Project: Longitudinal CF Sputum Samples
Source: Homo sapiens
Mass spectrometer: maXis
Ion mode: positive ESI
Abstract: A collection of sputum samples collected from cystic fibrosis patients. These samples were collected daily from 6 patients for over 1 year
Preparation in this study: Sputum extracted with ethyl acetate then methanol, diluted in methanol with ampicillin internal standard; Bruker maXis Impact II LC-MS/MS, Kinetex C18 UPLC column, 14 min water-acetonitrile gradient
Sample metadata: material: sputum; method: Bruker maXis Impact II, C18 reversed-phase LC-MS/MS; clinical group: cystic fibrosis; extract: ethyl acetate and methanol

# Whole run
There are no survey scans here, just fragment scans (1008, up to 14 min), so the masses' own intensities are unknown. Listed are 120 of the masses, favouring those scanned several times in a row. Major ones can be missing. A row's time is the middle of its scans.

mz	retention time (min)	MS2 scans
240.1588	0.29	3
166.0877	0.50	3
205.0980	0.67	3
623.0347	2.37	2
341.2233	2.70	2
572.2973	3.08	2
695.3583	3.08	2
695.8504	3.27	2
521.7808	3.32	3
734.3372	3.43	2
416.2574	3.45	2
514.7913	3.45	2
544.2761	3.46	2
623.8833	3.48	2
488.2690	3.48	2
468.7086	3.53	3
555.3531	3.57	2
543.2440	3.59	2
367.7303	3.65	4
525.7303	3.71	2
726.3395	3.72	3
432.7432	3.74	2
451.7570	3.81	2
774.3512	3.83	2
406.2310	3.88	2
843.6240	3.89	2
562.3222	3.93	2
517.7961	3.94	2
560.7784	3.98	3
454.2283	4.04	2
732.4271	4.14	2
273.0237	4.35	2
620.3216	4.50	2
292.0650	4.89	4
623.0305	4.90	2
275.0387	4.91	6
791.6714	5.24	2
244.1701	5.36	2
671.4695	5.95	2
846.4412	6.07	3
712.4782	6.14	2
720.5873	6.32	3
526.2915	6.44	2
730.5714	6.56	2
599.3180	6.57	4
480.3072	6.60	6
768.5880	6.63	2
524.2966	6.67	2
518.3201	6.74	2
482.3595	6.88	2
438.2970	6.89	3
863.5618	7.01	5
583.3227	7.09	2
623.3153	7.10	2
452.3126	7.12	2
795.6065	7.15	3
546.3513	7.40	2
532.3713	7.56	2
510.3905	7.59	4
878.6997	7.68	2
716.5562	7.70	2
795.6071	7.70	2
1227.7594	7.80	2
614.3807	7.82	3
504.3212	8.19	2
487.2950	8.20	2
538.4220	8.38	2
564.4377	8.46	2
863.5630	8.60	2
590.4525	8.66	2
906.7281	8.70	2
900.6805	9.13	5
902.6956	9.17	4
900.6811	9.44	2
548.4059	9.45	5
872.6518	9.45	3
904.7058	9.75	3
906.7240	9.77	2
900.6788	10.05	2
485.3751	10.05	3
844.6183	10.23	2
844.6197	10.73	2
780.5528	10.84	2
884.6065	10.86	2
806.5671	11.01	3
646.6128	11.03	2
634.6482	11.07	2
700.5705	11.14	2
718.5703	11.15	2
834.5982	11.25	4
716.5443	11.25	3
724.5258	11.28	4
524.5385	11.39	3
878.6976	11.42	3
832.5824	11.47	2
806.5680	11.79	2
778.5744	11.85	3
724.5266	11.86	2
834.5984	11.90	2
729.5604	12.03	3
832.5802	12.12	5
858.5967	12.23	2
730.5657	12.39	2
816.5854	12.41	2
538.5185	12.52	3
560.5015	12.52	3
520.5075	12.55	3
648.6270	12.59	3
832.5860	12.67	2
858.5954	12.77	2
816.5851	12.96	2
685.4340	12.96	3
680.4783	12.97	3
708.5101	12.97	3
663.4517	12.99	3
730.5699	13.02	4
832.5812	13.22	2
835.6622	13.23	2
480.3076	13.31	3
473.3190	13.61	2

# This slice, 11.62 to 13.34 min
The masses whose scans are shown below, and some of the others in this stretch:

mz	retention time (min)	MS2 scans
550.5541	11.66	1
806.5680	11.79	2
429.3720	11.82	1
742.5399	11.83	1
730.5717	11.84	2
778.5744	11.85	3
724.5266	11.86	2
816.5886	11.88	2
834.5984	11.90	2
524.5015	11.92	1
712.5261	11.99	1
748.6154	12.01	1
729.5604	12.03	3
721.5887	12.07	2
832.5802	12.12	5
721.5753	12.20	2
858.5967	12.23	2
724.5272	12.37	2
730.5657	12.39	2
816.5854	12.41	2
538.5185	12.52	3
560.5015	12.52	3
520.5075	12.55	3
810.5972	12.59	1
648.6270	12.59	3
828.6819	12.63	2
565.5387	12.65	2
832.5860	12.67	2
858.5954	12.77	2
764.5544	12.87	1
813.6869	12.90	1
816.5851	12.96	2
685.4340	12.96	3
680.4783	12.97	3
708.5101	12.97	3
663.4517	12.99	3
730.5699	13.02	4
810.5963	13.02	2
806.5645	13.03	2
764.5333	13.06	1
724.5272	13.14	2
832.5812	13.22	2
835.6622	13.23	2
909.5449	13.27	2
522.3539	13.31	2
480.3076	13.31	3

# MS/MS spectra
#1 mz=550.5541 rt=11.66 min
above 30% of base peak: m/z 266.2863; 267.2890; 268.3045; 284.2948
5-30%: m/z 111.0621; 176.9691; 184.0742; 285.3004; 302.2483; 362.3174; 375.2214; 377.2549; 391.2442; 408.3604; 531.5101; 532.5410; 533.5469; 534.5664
Ion formula probably C36H72NO2+.

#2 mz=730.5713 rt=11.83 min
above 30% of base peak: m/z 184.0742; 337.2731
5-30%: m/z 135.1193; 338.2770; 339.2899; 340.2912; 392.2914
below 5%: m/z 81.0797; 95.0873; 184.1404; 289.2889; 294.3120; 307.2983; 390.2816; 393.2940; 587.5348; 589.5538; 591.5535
The ion is C41H81NO7P+.
Peak assignments: 392.2914 C20H43NO4P+; 339.2899 C21H39O3+; 337.2731 C21H37O3+

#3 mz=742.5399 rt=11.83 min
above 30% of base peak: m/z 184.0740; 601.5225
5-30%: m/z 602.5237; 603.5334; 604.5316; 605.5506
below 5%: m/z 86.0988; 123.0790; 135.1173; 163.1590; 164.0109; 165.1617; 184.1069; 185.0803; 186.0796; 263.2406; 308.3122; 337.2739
The ion is C41H77NO8P+. Class: Glycerophospholipids.
Peak assignments: 604.5316 C38H70NO4+; 601.5225 C39H69O4+; 164.0109 C4H7NO4P+; 135.1173 C10H15+

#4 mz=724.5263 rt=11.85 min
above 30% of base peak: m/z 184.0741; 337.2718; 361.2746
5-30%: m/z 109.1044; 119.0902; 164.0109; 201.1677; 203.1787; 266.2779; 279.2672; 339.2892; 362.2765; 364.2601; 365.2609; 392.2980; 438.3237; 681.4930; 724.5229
The ion is C41H75NO7P+.
Peak assignments: 681.4930 C39H70O7P+ (C2H5N lost); 364.2601 C18H39NO4P+; 361.2746 C23H37O3+; 339.2892 C21H39O3+; 164.0109 C4H7NO4P+

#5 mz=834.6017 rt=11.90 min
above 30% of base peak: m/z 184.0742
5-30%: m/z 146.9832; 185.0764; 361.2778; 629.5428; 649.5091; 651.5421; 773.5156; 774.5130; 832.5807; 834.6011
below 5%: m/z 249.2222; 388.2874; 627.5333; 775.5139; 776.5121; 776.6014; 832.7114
[M+H]+ of PC 40:6, C48H84NO8P.
Peak assignments: 834.6011 precursor; 361.2778 C23H37O3+

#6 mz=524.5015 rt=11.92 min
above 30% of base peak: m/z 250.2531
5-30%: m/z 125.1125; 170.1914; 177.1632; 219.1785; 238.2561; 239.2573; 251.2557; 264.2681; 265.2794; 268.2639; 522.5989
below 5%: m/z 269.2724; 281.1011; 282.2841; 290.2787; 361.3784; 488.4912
Likely formula C33H65NO3 ([M+H]+, ion C33H66NO3+). Class: Sphingolipids.
Peak assignments: 268.2639 C17H34NO+; 264.2681 C18H34N+; 250.2531 C17H32N+; 238.2561 C16H32N+; 177.1632 C13H21+; 170.1914 C11H24N+

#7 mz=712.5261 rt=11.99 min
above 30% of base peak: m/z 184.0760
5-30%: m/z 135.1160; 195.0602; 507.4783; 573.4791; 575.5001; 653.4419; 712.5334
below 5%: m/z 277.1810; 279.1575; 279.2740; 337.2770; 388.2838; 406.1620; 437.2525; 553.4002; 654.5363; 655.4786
[M+H]+ of PC O-32:4, C40H74NO7P (rule-based lipid annotation).
Peak assignments: 712.5334 precursor; 507.4783 C33H63O3+; 337.2770 C21H37O3+; 277.1810 C17H25O3+

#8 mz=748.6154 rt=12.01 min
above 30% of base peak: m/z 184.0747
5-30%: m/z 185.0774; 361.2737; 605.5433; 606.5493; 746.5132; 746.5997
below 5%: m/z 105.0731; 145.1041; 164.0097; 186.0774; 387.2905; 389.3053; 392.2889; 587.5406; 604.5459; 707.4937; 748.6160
Lipid: PC O-34:0 (C42H86NO7P, [M+H]+). Only the total of carbons and double bonds is known.
Peak assignments: 587.5406 C39H71O3+; 389.3053 C25H41O3+; 387.2905 C25H39O3+; 361.2737 C23H37O3+

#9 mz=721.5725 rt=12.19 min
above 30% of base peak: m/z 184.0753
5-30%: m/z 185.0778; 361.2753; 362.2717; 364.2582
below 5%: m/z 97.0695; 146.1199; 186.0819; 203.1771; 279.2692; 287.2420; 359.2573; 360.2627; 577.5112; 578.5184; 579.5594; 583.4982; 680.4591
Tentative formulas, best first: C42H77N2O7+ 0.16.

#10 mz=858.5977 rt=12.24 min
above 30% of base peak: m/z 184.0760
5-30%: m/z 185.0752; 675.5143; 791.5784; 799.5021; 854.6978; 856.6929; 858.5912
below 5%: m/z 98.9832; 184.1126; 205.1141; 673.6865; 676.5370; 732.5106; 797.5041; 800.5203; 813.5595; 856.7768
Level 3: PC 42:8 | C50H84NO8P | [M+H]+. Sum composition; the individual chains are not resolved.
Peak assignments: 184.1126 C13H14N+

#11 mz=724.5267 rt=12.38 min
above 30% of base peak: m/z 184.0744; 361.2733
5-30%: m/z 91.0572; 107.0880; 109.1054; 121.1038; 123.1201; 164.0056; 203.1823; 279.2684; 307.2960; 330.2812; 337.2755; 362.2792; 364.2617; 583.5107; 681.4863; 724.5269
The ion is C41H75NO7P+. Class: Glycerophospholipids.
Peak assignments: 724.5269 precursor; 681.4863 C39H70O7P+ (C2H5N lost); 583.5107 C39H67O3+; 364.2617 C18H39NO4P+; 361.2733 C23H37O3+; 337.2755 C21H37O3+; 330.2812 C22H36NO+; 279.2684 C19H35O+; 203.1823 C15H23+

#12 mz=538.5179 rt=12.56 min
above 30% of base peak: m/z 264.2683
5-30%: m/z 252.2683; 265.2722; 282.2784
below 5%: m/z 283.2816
The fragments point to ceramide: Cer 18:1;O2/16:0, C34H67NO3, [M+H]+. Double-bond positions are not determined.
Peak assignments: 282.2784 C18H36NO+; 264.2683 C18H34N+; 252.2683 C17H34N+

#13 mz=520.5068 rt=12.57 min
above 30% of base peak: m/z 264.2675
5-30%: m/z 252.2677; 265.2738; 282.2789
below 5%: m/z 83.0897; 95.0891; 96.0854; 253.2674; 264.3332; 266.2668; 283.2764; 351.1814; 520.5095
Fragments are those of a ceramide. Mass fits Cer 18:1;O2/16:0, C34H67NO3, as [M+H-H2O]+. Double-bond positions are not determined.
Peak assignments: 520.5095 precursor; 282.2789 C18H36NO+; 252.2677 C17H34N+

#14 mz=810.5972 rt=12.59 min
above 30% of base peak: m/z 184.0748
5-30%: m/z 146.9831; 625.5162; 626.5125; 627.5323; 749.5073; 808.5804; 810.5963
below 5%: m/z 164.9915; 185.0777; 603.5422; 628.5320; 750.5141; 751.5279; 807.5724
Likely formula C46H84NO8P ([M+H]+, ion C46H85NO8P+). Class: Glycerophospholipids.
Peak assignments: 810.5963 precursor; 751.5279 C43H76O8P+ (C3H9N lost); 625.5162 C34H74O7P+; 603.5422 C39H71O4+

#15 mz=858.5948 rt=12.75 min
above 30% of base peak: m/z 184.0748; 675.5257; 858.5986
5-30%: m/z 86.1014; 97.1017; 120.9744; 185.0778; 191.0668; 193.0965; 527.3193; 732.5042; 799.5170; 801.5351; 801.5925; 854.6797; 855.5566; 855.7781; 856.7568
Lipid: PC 42:8 (C50H84NO8P, [M+H]+). Only the total of carbons and double bonds is known.
Peak assignments: 858.5986 precursor; 732.5042 C42H71NO7P+; 97.1017 C7H13+

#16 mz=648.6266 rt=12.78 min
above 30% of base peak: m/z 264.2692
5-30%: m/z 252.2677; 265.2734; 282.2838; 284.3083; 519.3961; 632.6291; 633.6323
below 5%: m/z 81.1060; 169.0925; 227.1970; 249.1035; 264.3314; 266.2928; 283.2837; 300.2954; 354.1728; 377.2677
[M+H]+ of Cer 18:1;O2/24:1, C42H81NO3 (rule-based lipid annotation). Double-bond positions are not determined.
Peak assignments: 264.2692 C18H34N+; 252.2677 C17H34N+

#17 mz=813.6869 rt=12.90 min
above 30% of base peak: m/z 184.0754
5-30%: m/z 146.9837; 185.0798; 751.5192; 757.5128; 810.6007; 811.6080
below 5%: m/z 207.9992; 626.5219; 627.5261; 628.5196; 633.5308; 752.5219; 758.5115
Likely formula C47H93N2O6P ([M+H]+, ion C47H94N2O6P+). Class: Sphingolipids.
Peak assignments: 146.9837 C4H4O4P+

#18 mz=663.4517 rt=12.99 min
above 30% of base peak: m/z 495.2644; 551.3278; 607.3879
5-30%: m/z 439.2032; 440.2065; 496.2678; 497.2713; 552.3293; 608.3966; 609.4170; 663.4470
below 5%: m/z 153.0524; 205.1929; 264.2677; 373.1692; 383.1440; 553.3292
C42H63O4P, seen as [M+H]+. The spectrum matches Tris(2,4-di-tert-butylphenyl)phosphate, CC(C)(C)c1ccc(OP(=O)(Oc2ccc(C(C)(C)C)cc2C(C)(C)C)Oc2ccc(C(C)(C)C)cc2C(C)(C)C)c(C(C)(C)C)c1 (MSI level 2).
Peak assignments: 551.3278 C34H48O4P+; 495.2644 C30H40O4P+; 439.2032 C26H32O4P+; 383.1440 C22H24O4P+

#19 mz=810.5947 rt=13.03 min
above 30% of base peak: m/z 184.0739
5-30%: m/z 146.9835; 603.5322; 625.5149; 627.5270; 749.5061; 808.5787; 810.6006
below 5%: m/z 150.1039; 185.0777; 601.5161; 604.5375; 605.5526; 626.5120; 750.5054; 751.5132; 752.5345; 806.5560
Likely formula C46H84NO8P ([M+H]+, ion C46H85NO8P+). Class: Glycerophospholipids.
Peak assignments: 810.6006 precursor; 625.5149 C34H74O7P+

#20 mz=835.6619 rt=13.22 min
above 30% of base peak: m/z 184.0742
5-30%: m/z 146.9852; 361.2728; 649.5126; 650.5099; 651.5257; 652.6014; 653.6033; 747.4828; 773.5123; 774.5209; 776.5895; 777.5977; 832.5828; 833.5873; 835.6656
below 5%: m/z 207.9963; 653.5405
The ion is C47H93N2NaO6P+.
Peak assignments: 835.6656 precursor; 777.5977 C43H83N2NaO6P+ (C4H10 lost); 146.9852 C4H4O4P+

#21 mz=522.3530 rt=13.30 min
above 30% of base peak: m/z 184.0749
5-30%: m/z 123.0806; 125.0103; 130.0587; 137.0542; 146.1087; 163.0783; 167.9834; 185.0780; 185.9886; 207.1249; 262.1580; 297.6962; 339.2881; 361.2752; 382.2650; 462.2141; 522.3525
The ion is C26H53NO7P+.
Peak assignments: 522.3525 precursor; 361.2752 C23H37O3+; 262.1580 C12H25NO3P+; 123.0806 C8H11O+

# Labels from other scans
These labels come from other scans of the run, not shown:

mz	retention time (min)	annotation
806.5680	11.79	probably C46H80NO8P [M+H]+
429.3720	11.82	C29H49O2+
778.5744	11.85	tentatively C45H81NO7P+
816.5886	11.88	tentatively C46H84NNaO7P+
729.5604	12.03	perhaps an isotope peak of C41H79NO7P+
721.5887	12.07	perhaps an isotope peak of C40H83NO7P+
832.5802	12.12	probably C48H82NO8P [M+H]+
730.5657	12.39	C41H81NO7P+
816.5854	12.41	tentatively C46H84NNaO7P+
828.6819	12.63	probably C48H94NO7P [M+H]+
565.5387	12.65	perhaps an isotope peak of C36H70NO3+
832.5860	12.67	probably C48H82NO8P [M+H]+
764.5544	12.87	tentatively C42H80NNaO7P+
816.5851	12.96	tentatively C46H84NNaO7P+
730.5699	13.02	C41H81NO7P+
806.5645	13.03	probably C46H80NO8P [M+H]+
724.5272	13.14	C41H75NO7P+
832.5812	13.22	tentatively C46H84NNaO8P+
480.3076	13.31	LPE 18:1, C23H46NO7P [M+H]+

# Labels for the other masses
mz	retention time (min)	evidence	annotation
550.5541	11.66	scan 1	tentatively C36H72NO2+
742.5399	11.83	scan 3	C41H77NO8P+
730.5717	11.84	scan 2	C41H81NO7P+
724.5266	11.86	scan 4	C41H75NO7P+
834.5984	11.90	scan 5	PC 40:6, C48H84NO8P [M+H]+
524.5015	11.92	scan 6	probably C33H65NO3 [M+H]+
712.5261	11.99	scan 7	PC O-32:4, C40H74NO7P [M+H]+
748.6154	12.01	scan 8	PC O-34:0, C42H86NO7P [M+H]+
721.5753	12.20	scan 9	unassigned
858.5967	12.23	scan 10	PC 42:8, C50H84NO8P [M+H]+
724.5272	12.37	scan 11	C41H75NO7P+
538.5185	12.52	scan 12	Cer 18:1;O2/16:0, C34H67NO3 [M+H]+
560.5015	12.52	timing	probably [M+Na]+ of the molecule that gives 538.5185 (Cer 18:1;O2/16:0)
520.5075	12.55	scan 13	Cer 18:1;O2/16:0, C34H67NO3 [M+H-H2O]+
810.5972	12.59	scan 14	probably C46H84NO8P [M+H]+
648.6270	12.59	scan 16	Cer 18:1;O2/24:1, C42H81NO3 [M+H]+
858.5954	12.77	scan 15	PC 42:8, C50H84NO8P [M+H]+
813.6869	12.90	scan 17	probably C47H93N2O6P [M+H]+
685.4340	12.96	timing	probably [M+Na]+ of the molecule that gives 663.4517 (putatively Tris(2,4-di-tert-butylphenyl)phosphate), usually a lab contaminant
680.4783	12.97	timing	probably [M+NH4]+ of the molecule that gives 663.4517 (putatively Tris(2,4-di-tert-butylphenyl)phosphate), usually a lab contaminant
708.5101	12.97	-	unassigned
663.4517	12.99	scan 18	putatively Tris(2,4-di-tert-butylphenyl)phosphate, C42H63O4P [M+H]+, usually a lab contaminant
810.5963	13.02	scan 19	probably C46H84NO8P [M+H]+
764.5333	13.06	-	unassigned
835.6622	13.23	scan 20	C47H93N2NaO6P+
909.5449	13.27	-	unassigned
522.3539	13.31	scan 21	C26H53NO7P+

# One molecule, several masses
- At 12.52 min, 2 masses probably come from one molecule, Cer 18:1;O2/16:0 (C34H67NO3): 538.5185 [M+H]+ and 560.5015 [M+Na]+.
- At 12.99 min, 3 masses probably come from one molecule, putatively Tris(2,4-di-tert-butylphenyl)phosphate (C42H63O4P), usually a lab contaminant: 663.4517 [M+H]+, 685.4340 [M+Na]+ and 680.4783 [M+NH4]+.